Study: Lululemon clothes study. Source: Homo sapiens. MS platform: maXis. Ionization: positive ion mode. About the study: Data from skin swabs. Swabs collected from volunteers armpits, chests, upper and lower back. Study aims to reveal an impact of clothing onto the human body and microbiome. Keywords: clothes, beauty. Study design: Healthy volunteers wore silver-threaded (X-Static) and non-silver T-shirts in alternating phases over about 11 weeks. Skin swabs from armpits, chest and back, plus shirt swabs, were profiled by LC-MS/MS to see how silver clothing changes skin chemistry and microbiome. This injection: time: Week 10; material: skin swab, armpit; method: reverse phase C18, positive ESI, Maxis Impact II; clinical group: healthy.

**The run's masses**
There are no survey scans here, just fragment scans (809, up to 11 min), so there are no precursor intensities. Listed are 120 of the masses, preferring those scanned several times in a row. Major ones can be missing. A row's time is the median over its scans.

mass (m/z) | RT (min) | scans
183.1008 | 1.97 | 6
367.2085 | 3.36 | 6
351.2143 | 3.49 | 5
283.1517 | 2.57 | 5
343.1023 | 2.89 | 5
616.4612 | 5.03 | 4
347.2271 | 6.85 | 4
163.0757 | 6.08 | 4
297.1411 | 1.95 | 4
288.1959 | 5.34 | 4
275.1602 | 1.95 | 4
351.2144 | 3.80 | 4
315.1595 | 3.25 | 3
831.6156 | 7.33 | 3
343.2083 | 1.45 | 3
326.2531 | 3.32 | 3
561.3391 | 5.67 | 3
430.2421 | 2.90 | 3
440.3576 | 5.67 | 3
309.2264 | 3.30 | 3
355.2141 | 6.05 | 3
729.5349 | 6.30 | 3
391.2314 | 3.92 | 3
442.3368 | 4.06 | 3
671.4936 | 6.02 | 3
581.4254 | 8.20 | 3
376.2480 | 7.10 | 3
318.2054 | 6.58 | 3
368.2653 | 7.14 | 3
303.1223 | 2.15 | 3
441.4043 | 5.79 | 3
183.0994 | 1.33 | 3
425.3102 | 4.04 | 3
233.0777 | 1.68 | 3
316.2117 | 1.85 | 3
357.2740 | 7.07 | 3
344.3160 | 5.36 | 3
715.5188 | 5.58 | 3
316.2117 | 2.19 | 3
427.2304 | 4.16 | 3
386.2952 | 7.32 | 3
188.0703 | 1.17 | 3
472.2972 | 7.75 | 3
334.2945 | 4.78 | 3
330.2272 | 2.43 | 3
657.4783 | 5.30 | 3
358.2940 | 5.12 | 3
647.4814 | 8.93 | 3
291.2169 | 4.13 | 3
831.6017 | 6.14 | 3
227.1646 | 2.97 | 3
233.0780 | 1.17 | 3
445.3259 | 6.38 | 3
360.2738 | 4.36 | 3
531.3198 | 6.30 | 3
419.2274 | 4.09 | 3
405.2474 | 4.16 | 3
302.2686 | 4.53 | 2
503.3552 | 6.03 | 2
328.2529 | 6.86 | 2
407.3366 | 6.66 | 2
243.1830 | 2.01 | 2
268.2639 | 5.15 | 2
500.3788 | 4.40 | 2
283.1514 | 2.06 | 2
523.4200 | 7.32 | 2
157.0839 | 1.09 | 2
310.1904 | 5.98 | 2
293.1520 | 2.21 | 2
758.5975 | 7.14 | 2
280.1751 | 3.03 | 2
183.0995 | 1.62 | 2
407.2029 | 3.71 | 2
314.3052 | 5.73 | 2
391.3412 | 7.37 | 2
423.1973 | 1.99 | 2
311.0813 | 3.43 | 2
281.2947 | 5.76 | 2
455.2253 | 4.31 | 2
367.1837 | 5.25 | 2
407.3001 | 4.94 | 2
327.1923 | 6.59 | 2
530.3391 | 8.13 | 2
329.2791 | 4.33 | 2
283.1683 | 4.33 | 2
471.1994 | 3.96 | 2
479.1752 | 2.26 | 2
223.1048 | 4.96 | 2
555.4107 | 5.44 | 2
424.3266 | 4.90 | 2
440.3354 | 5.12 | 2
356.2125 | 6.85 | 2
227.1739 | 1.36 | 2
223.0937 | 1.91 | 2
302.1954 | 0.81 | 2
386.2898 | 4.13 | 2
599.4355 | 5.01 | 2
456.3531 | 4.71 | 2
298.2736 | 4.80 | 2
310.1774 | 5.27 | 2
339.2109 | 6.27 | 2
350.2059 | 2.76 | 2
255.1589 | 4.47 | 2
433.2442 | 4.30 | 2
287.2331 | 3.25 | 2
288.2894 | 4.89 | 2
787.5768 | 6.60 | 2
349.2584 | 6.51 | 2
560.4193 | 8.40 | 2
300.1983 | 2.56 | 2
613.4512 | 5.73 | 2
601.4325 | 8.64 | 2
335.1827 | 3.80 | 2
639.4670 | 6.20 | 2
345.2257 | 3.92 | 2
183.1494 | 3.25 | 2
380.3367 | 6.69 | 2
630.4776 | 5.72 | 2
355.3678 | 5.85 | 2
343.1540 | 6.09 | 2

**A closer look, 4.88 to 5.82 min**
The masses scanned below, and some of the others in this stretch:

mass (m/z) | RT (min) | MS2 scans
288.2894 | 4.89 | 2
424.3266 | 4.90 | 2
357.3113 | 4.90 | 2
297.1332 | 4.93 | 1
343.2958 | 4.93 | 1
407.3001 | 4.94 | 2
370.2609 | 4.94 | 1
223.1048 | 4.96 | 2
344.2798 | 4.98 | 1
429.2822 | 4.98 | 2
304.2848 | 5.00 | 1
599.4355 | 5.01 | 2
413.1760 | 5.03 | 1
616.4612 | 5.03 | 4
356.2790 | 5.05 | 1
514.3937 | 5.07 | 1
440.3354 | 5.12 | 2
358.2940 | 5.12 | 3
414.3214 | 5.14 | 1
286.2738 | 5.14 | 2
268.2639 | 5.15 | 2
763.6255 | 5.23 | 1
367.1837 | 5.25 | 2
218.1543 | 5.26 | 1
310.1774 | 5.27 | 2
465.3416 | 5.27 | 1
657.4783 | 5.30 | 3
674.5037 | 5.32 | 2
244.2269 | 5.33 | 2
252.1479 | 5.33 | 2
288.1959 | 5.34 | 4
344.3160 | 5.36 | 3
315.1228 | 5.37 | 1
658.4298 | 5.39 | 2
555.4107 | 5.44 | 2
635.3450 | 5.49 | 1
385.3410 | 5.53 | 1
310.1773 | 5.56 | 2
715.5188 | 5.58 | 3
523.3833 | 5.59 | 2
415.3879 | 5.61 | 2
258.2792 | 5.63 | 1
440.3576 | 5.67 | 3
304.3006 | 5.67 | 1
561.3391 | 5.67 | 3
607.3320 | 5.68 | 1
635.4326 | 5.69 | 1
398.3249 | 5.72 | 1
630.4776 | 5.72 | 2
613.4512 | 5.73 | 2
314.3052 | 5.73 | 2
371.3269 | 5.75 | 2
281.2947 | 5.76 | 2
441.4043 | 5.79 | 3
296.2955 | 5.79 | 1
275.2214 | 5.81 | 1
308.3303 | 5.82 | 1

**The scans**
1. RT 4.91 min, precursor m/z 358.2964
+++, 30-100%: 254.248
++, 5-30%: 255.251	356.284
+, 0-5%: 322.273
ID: Tentative composition C20H40NO4+. Confidence 0.73.
Annotated peaks: m/z 322.273 C20H36NO2+ (loss of 2 H2O); m/z 254.248 C16H32NO+ (loss of C4H8O3)

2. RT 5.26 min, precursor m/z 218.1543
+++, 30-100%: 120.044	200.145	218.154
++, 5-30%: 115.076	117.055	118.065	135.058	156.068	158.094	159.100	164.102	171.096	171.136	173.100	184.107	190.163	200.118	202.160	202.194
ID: Likely formula C14H19NO ([M+H]+, ion C14H20NO+).

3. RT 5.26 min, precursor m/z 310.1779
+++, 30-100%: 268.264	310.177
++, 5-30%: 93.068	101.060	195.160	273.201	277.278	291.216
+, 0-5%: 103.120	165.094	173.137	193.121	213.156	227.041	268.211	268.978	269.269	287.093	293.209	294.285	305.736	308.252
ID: Tentative composition C18H25NNaO2+. Another ion of the same compound would help confirm this.

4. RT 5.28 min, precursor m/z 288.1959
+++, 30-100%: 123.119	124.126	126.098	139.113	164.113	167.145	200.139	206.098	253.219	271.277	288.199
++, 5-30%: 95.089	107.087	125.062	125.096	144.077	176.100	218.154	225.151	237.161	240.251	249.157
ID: Tentative composition C18H26NO2+. This scan alone may not settle the call.

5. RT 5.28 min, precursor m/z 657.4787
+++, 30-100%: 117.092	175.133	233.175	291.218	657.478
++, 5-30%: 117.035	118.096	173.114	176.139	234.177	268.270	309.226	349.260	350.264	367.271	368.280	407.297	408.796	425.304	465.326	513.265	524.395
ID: [M+H]+ of C33H68O12, probably PPG (11), CC(O)COC(C)COC(C)COC(C)COC(C)COC(C)COC(C)COC(C)COC(C)COC(C)COC(C)CO. Confidence 0.76.
Annotated peaks: m/z 657.478 precursor; m/z 407.297 C21H43O7+; m/z 367.271 C18H39O7+; m/z 349.260 C18H37O6+; m/z 309.226 C15H33O6+; m/z 291.218 C15H31O5+; m/z 233.175 C12H25O4+; m/z 175.133 C9H19O3+; m/z 117.092 C6H13O2+; m/z 117.035 C8H5O+
Chance of each structure for C33H68O12 [M+H]+: PPG (11), CC(O)COC(C)COC(C)COC(C)COC(C)COC(C)COC(C)COC(C)COC(C)COC(C)COC(C)CO: 76%; other: 24%

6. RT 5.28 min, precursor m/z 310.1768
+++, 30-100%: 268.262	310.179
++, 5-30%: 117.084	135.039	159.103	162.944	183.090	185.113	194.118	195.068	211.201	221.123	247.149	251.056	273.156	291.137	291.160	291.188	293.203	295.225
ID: Tentative composition C18H25NNaO2+. Another ion of the same compound would help confirm this. Much of the strong signal is not assigned to this ion.

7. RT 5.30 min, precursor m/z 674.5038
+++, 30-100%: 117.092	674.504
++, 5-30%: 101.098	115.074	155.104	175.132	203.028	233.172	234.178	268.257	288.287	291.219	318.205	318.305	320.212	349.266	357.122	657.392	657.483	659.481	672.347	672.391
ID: Appears at about the same time as scan 5, and the two masses fit one molecule, C33H68O12, as [M+H]+ there and [M+NH4]+ here. Tentatively PPG (11), CC(O)COC(C)COC(C)COC(C)COC(C)COC(C)COC(C)COC(C)COC(C)COC(C)COC(C)CO or a related isomer (C33H68O12, [M+NH4]+). Another ion of the same compound would help confirm this. Confidence 0.56.
Annotated peaks: m/z 674.504 precursor; m/z 657.483 C33H69O12+ (loss of NH3); m/z 318.205 C19H28NO3+; m/z 291.219 C15H31O5+; m/z 288.287 C17H38NO2+; m/z 233.172 C12H25O4+; m/z 175.132 C9H19O3+; m/z 117.092 C6H13O2+; m/z 115.074 C6H11O2+

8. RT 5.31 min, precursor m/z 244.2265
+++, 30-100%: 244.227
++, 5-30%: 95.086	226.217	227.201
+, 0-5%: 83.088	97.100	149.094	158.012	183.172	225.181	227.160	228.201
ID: Tentatively N-lauroylethanolamine, CCCCCCCCCCCC(=O)NCCO or a related isomer (C14H29NO2, [M+H]+). Confidence 0.60.
Annotated peaks: m/z 244.227 precursor; m/z 227.201 C14H27O2+ (loss of NH3); m/z 226.217 C14H28NO+ (loss of H2O); m/z 97.100 C7H13+ (loss of C7H17NO2); m/z 95.086 C7H11+

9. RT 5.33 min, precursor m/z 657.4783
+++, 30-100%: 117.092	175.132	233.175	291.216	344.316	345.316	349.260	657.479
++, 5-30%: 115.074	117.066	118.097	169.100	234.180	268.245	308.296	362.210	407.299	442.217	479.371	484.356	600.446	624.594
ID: [M+H]+ of C33H68O12, probably PPG (11), CC(O)COC(C)COC(C)COC(C)COC(C)COC(C)COC(C)COC(C)COC(C)COC(C)COC(C)CO. Confidence 0.77. Class: Organooxygen compounds. This scan alone may not settle the call.
Annotated peaks: m/z 657.479 precursor; m/z 407.299 C21H43O7+; m/z 349.260 C18H37O6+; m/z 345.316 C24H41O+; m/z 291.216 C15H31O5+; m/z 233.175 C12H25O4+; m/z 175.132 C9H19O3+; m/z 169.100 C13H13+; m/z 117.092 C6H13O2+; m/z 115.074 C6H11O2+
Chance of each structure for C33H68O12 [M+H]+: PPG (11), CC(O)COC(C)COC(C)COC(C)COC(C)COC(C)COC(C)COC(C)COC(C)COC(C)COC(C)CO: 77%; other: 23%

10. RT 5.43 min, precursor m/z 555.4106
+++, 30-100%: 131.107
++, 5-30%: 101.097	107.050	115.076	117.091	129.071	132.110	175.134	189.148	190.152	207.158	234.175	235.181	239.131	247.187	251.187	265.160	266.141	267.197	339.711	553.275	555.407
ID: Tentative composition C28H59O10+. Confidence 0.58.
Annotated peaks: m/z 555.407 precursor; m/z 267.197 C16H27O3+; m/z 265.160 C19H21O+; m/z 251.187 C12H27O5+; m/z 207.158 C10H23O4+; m/z 189.148 C10H21O3+; m/z 175.134 C9H19O3+; m/z 131.107 C7H15O2+; m/z 129.071 C10H9+; m/z 117.091 C6H13O2+; m/z 115.076 C6H11O2+; m/z 107.050 C7H7O+; m/z 101.097 C6H13O+
Chance of each structure for C28H58O10 [M+H]+: COC(C)COC(C)COC(C)COC(C)COC(C)COC(C)COC(C)COC(C)COC(C)CO: 20%; COCC(C)OCC(C)OCC(C)OCC(C)OCC(C)OCC(C)OCC(C)OCC(C)OCC(C)O: 14%; CCCCOCC(O)COC(C)COC(C)COC(C)COC(C)COC(C)COC(C)COC(C)CO: 3%; other: 63%

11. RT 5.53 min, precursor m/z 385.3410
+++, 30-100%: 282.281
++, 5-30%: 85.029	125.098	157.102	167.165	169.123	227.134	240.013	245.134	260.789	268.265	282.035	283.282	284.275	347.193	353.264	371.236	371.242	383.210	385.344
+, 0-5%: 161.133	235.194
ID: Tentative composition C22H45N2O3+. Confidence 0.52.
Annotated peaks: m/z 385.344 precursor; m/z 282.281 C18H36NO+ (loss of C4H9NO2); m/z 268.265 C17H34NO+ (loss of C5H11NO2); m/z 169.123 C10H17O2+; m/z 161.133 C12H17+; m/z 157.102 C12H13+; m/z 125.098 C8H13O+; m/z 85.029 C4H5O2+

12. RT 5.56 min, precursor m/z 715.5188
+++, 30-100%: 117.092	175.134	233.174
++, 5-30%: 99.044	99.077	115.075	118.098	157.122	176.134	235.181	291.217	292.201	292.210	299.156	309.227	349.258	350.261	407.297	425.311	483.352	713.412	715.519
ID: [M+H]+ of C36H74O13; best candidate, uncertain: PPG (12), CC(O)COC(C)COC(C)COC(C)COC(C)COC(C)COC(C)COC(C)COC(C)COC(C)COC(C)COC(C)CO. Confidence 0.69. Class: Organooxygen compounds.
Annotated peaks: m/z 715.519 precursor; m/z 483.352 C24H51O9+; m/z 425.311 C21H45O8+; m/z 407.297 C21H43O7+; m/z 349.258 C18H37O6+; m/z 309.227 C15H33O6+; m/z 291.217 C15H31O5+; m/z 233.174 C12H25O4+; m/z 175.134 C9H19O3+; m/z 157.122 C9H17O2+; m/z 117.092 C6H13O2+; m/z 115.075 C6H11O2+; m/z 99.044 C5H7O2+
Chance of each structure for C36H74O13 [M+H]+: PPG (12), CC(O)COC(C)COC(C)COC(C)COC(C)COC(C)COC(C)COC(C)COC(C)COC(C)COC(C)COC(C)CO: 69%; other: 31%

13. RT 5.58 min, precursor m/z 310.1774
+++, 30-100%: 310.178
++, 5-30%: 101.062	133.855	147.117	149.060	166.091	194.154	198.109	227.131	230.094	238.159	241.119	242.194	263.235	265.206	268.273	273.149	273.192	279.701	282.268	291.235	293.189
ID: Tentative composition C18H25NNaO2+. Another ion of the same compound would help confirm this.

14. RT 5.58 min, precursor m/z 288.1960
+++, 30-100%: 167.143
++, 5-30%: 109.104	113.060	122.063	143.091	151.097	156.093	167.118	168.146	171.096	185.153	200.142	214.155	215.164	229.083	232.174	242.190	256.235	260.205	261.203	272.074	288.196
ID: Tentative composition C18H26NO2+.

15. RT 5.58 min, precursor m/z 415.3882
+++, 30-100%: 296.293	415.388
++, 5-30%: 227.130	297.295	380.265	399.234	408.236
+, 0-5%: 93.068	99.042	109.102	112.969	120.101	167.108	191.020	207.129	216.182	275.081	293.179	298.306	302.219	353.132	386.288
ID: Tentative composition C24H51N2O3+. Confidence 0.58.
Annotated peaks: m/z 415.388 precursor; m/z 296.293 C19H38NO+ (loss of C5H13NO2)
Chance of each structure for C24H51N2O3 [M]+: CCCCCCCCCCCCCCCC(=O)NCCC[N+](C)(C)CC(O)CO: 46%; other: 54%

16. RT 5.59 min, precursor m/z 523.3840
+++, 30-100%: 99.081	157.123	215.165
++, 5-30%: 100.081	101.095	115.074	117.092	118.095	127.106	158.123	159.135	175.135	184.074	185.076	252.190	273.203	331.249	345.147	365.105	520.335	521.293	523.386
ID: Likely formula C27H54O9 ([M+H]+, ion C27H55O9+). Confidence 0.89. Class: Organooxygen compounds.
Annotated peaks: m/z 523.386 precursor; m/z 331.249 C18H35O5+ (loss of C9H20O4); m/z 215.165 C12H23O3+; m/z 175.135 C9H19O3+; m/z 157.123 C9H17O2+; m/z 117.092 C6H13O2+; m/z 115.074 C6H11O2+; m/z 101.095 C6H13O+; m/z 99.081 C6H11O+
Chance of each structure for C27H54O9 [M+H]+: C=CCOCC(C)OCC(C)OCC(C)OCC(C)OCC(C)OCC(C)OCC(C)OCC(C)O (in silico): 14%; C=CCOC(C)COC(C)COC(C)COC(C)COC(C)COC(C)COC(C)COC(C)CO (in silico): 4%; other: 82%

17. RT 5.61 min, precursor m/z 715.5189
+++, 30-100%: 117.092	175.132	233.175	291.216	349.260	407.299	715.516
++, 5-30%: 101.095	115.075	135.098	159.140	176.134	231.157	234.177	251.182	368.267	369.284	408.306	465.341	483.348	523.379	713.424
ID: [M+H]+ of C36H74O13, probably PPG (12), CC(O)COC(C)COC(C)COC(C)COC(C)COC(C)COC(C)COC(C)COC(C)COC(C)COC(C)COC(C)CO. Confidence 0.83. Class: Organooxygen compounds.
Annotated peaks: m/z 715.516 precursor; m/z 523.379 C27H55O9+ (loss of C9H20O4); m/z 483.348 C24H51O9+; m/z 465.341 C24H49O8+; m/z 407.299 C21H43O7+; m/z 349.260 C18H37O6+; m/z 291.216 C15H31O5+; m/z 251.182 C19H23+; m/z 233.175 C12H25O4+; m/z 231.157 C12H23O4+; m/z 175.132 C9H19O3+; m/z 159.140 C9H19O2+; m/z 117.092 C6H13O2+; m/z 115.075 C6H11O2+; m/z 101.095 C6H13O+
Chance of each structure for C36H74O13 [M+H]+: PPG (12), CC(O)COC(C)COC(C)COC(C)COC(C)COC(C)COC(C)COC(C)COC(C)COC(C)COC(C)COC(C)CO: 83%; other: 17%

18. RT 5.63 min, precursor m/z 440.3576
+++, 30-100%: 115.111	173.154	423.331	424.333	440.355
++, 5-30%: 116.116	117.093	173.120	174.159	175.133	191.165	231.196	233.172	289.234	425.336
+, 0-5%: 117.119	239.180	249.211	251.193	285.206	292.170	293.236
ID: Likely formula C22H46O7 ([M+NH4]+, ion C22H50NO7+). Confidence 0.90. Class: Organooxygen compounds. This scan alone may not settle the call.
Annotated peaks: m/z 440.355 precursor; m/z 423.331 C22H47O7+ (loss of NH3); m/z 231.196 C13H27O3+; m/z 191.165 C10H23O3+; m/z 175.133 C9H19O3+; m/z 173.154 C10H21O2+; m/z 115.111 C7H15O+
Chance of each structure for C22H46O7 [M+NH4]+: CCCCOCC(C)OCC(C)OCC(C)OCC(C)OCC(C)OCC(C)O: 38%; CCCCOC(C)COC(C)COC(C)COC(C)COC(C)COC(C)CO: 16%; CC(C)COC(C)COC(C)COC(C)COC(C)COC(C)COC(C)CO: 8%; other: 38%

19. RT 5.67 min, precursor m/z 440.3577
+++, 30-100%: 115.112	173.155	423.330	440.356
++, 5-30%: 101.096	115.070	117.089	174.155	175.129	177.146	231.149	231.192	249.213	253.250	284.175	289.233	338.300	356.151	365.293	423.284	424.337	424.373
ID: Tentative composition C22H50NO7+. Confidence 0.53.
Annotated peaks: m/z 440.356 precursor; m/z 423.330 C22H47O7+ (loss of NH3); m/z 173.155 C10H21O2+; m/z 117.089 C6H13O2+; m/z 115.112 C7H15O+; m/z 101.096 C6H13O+
Chance of each structure for C22H46O7 [M+NH4]+: CCCCOCC(C)OCC(C)OCC(C)OCC(C)OCC(C)OCC(C)O: 12%; other: 88%

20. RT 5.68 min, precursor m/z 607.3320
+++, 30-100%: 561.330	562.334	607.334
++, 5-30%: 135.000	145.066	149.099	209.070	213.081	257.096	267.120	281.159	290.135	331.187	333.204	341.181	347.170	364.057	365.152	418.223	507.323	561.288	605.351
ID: Neutral losses: CH2O2 to 561.330, C2H6O to 561.288. No formula scored well. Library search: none.

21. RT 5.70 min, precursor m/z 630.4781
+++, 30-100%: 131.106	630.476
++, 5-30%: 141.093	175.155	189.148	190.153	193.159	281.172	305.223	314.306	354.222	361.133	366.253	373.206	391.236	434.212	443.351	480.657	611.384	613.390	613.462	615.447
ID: Tentative composition C31H68NO11+. Another ion of the same compound would help confirm this. Confidence 0.74.
Annotated peaks: m/z 630.476 precursor; m/z 373.206 C15H33O10+; m/z 314.306 C19H40NO2+; m/z 305.223 C23H29+; m/z 281.172 C16H25O4+; m/z 193.159 C13H21O+; m/z 189.148 C10H21O3+; m/z 141.093 C8H13O2+; m/z 131.106 C7H15O2+

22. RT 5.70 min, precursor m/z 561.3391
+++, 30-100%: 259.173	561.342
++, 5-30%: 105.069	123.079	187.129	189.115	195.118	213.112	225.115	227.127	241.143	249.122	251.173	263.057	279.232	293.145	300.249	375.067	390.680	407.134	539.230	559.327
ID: Appears at about the same time as scan 16, and the two masses fit one molecule, C27H54O9, as [M+H]+ there and [M+K]+ here. So this ion is probably C27H54KO9+.

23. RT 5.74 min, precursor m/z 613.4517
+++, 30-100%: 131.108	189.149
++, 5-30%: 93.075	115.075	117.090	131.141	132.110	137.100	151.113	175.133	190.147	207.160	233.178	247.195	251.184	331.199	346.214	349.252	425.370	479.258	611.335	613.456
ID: Likely formula C31H64O11 ([M+H]+, ion C31H65O11+). Confidence 0.75.
Annotated peaks: m/z 613.456 precursor; m/z 251.184 C12H27O5+; m/z 207.160 C10H23O4+; m/z 189.149 C10H21O3+; m/z 175.133 C9H19O3+; m/z 151.113 C10H15O+; m/z 131.108 C7H15O2+; m/z 117.090 C6H13O2+; m/z 115.075 C6H11O2+
Chance of each structure for C31H64O11 [M+H]+: COC(C)COC(C)COC(C)COC(C)COC(C)COC(C)COC(C)COC(C)COC(C)COC(C)CO: 38%; other: 62%

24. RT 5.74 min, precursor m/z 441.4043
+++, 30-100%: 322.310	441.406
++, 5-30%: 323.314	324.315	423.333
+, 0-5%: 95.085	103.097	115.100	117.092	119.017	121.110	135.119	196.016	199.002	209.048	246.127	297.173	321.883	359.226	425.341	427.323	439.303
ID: Tentative composition C26H53N2O3+. Confidence 0.58.
Annotated peaks: m/z 441.406 precursor; m/z 322.310 C21H40NO+ (loss of C5H13NO2); m/z 95.085 C7H11+
Chance of each structure for C26H53N2O3 [M]+: CCCCCCCCC=CCCCCCCCC(=O)NCCC[N+](C)(C)CC(O)CO: 19%; other: 81%

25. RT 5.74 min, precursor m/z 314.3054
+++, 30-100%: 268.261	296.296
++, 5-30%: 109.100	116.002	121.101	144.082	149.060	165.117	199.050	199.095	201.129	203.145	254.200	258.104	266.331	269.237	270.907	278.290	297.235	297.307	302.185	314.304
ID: Tentative composition C19H40NO2+. Confidence 0.87.
Annotated peaks: m/z 314.304 precursor; m/z 296.296 C19H38NO+ (loss of H2O); m/z 268.261 C17H34NO+ (loss of C2H6O); m/z 121.101 C9H13+; m/z 109.100 C8H13+

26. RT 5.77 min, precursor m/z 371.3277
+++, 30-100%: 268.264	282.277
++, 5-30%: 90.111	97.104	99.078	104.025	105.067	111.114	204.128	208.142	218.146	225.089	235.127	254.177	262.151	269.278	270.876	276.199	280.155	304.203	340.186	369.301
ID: Tentative composition C21H43N2O3+. This scan alone may not settle the call.

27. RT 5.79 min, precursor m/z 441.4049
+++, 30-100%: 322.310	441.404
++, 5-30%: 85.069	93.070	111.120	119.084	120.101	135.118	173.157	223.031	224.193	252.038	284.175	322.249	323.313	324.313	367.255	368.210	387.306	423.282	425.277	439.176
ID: Tentative composition C26H53N2O3+. Confidence 0.65.
Annotated peaks: m/z 441.404 precursor; m/z 322.310 C21H40NO+ (loss of C5H13NO2); m/z 135.118 C10H15+; m/z 120.101 C5H14NO2+; m/z 119.084 C9H11+; m/z 93.070 C7H9+
Chance of each structure for C26H53N2O3 [M]+: CCCCCCCCC=CCCCCCCCC(=O)NCCC[N+](C)(C)CC(O)CO: 20%; CCCCCCCCC=CCCCCCCCC(=O)NCCC[N+](C)(C)CCC(O)O: 4%; CCCCCCCCC=CCCCCCCCC(=O)NCCC[N+](C)(CCO)CCO: 4%; other: 72%

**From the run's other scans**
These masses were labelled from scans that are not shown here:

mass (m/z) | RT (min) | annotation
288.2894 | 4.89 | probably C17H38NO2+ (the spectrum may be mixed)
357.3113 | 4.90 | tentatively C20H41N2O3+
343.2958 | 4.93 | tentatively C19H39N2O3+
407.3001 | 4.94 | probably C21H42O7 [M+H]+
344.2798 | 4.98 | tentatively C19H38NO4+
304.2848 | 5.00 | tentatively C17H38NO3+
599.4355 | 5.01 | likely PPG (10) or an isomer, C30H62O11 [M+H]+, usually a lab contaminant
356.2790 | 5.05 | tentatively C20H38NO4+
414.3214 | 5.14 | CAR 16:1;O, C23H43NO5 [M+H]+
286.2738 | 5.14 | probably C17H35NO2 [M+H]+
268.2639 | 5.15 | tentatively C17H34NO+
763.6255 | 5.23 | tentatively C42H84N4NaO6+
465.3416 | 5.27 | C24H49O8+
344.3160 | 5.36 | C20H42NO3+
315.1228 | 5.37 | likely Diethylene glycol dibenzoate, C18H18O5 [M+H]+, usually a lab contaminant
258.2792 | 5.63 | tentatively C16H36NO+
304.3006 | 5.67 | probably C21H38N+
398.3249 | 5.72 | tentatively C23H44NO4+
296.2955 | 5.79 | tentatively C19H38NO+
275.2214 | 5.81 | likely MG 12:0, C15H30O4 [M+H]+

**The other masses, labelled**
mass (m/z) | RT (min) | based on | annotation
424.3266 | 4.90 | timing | probably [M+NH4]+ of the molecule that gives 407.3001 (C21H42O7)
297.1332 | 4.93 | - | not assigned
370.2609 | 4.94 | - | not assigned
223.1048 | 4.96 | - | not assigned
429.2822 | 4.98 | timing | probably [M+Na]+ of the molecule that gives 407.3001 (C21H42O7)
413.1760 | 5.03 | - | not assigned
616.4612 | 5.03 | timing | probably [M+NH4]+ of the molecule that gives 599.4355 (likely PPG (10) or an isomer), usually a lab contaminant
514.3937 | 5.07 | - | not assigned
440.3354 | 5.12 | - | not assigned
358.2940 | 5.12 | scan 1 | tentatively C20H40NO4+
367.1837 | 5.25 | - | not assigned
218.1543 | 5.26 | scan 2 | probably C14H19NO [M+H]+
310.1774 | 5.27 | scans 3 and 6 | tentatively C18H25NNaO2+
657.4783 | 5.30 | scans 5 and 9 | likely PPG (11), C33H68O12 [M+H]+, usually a lab contaminant
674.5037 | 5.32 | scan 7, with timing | probably [M+NH4]+ of the molecule that gives 657.4783 (likely PPG (11)), usually a lab contaminant
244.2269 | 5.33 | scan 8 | tentatively N-lauroylethanolamine or an isomer, C14H29NO2 [M+H]+
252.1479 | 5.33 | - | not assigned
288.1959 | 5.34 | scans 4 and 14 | tentatively C18H26NO2+
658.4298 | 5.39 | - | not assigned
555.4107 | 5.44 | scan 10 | tentatively C28H59O10+
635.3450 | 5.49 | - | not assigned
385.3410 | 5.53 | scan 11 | tentatively C22H45N2O3+
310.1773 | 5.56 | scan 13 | tentatively C18H25NNaO2+
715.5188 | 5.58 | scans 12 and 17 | likely PPG (12), C36H74O13 [M+H]+, usually a lab contaminant
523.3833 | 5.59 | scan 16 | probably C27H54O9 [M+H]+
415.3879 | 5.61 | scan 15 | tentatively C24H51N2O3+
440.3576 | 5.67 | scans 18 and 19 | probably C22H46O7 [M+NH4]+
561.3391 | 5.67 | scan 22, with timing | probably [M+K]+ of the molecule that gives 523.3833 (C27H54O9)
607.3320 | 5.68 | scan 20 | not assigned
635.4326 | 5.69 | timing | probably [M+Na]+ of the molecule that gives 613.4512 (C31H64O11)
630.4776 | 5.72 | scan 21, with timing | probably [M+NH4]+ of the molecule that gives 613.4512 (C31H64O11)
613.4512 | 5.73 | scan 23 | probably C31H64O11 [M+H]+
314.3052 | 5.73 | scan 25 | tentatively C19H40NO2+
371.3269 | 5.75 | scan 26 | tentatively C21H43N2O3+
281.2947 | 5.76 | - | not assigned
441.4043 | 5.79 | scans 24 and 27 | tentatively C26H53N2O3+
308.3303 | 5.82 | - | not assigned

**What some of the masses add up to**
- At 4.94 min, 3 masses probably come from one molecule, C21H42O7: 407.3001 [M+H]+, 429.2822 [M+Na]+ and 424.3266 [M+NH4]+.
- At 5.01 min, 2 masses probably come from one molecule, likely PPG (10) or an isomer (C30H62O11), usually a lab contaminant: 599.4355 [M+H]+ and 616.4612 [M+NH4]+.
- At 5.30 min, 2 masses probably come from one molecule, likely PPG (11) (C33H68O12), usually a lab contaminant: 657.4783 [M+H]+ and 674.5037 [M+NH4]+.
- At 5.59 min, 2 masses probably come from one molecule, C27H54O9: 523.3833 [M+H]+ and 561.3391 [M+K]+.
- At 5.73 min, 3 masses probably come from one molecule, C31H64O11: 613.4512 [M+H]+, 635.4326 [M+Na]+ and 630.4776 [M+NH4]+.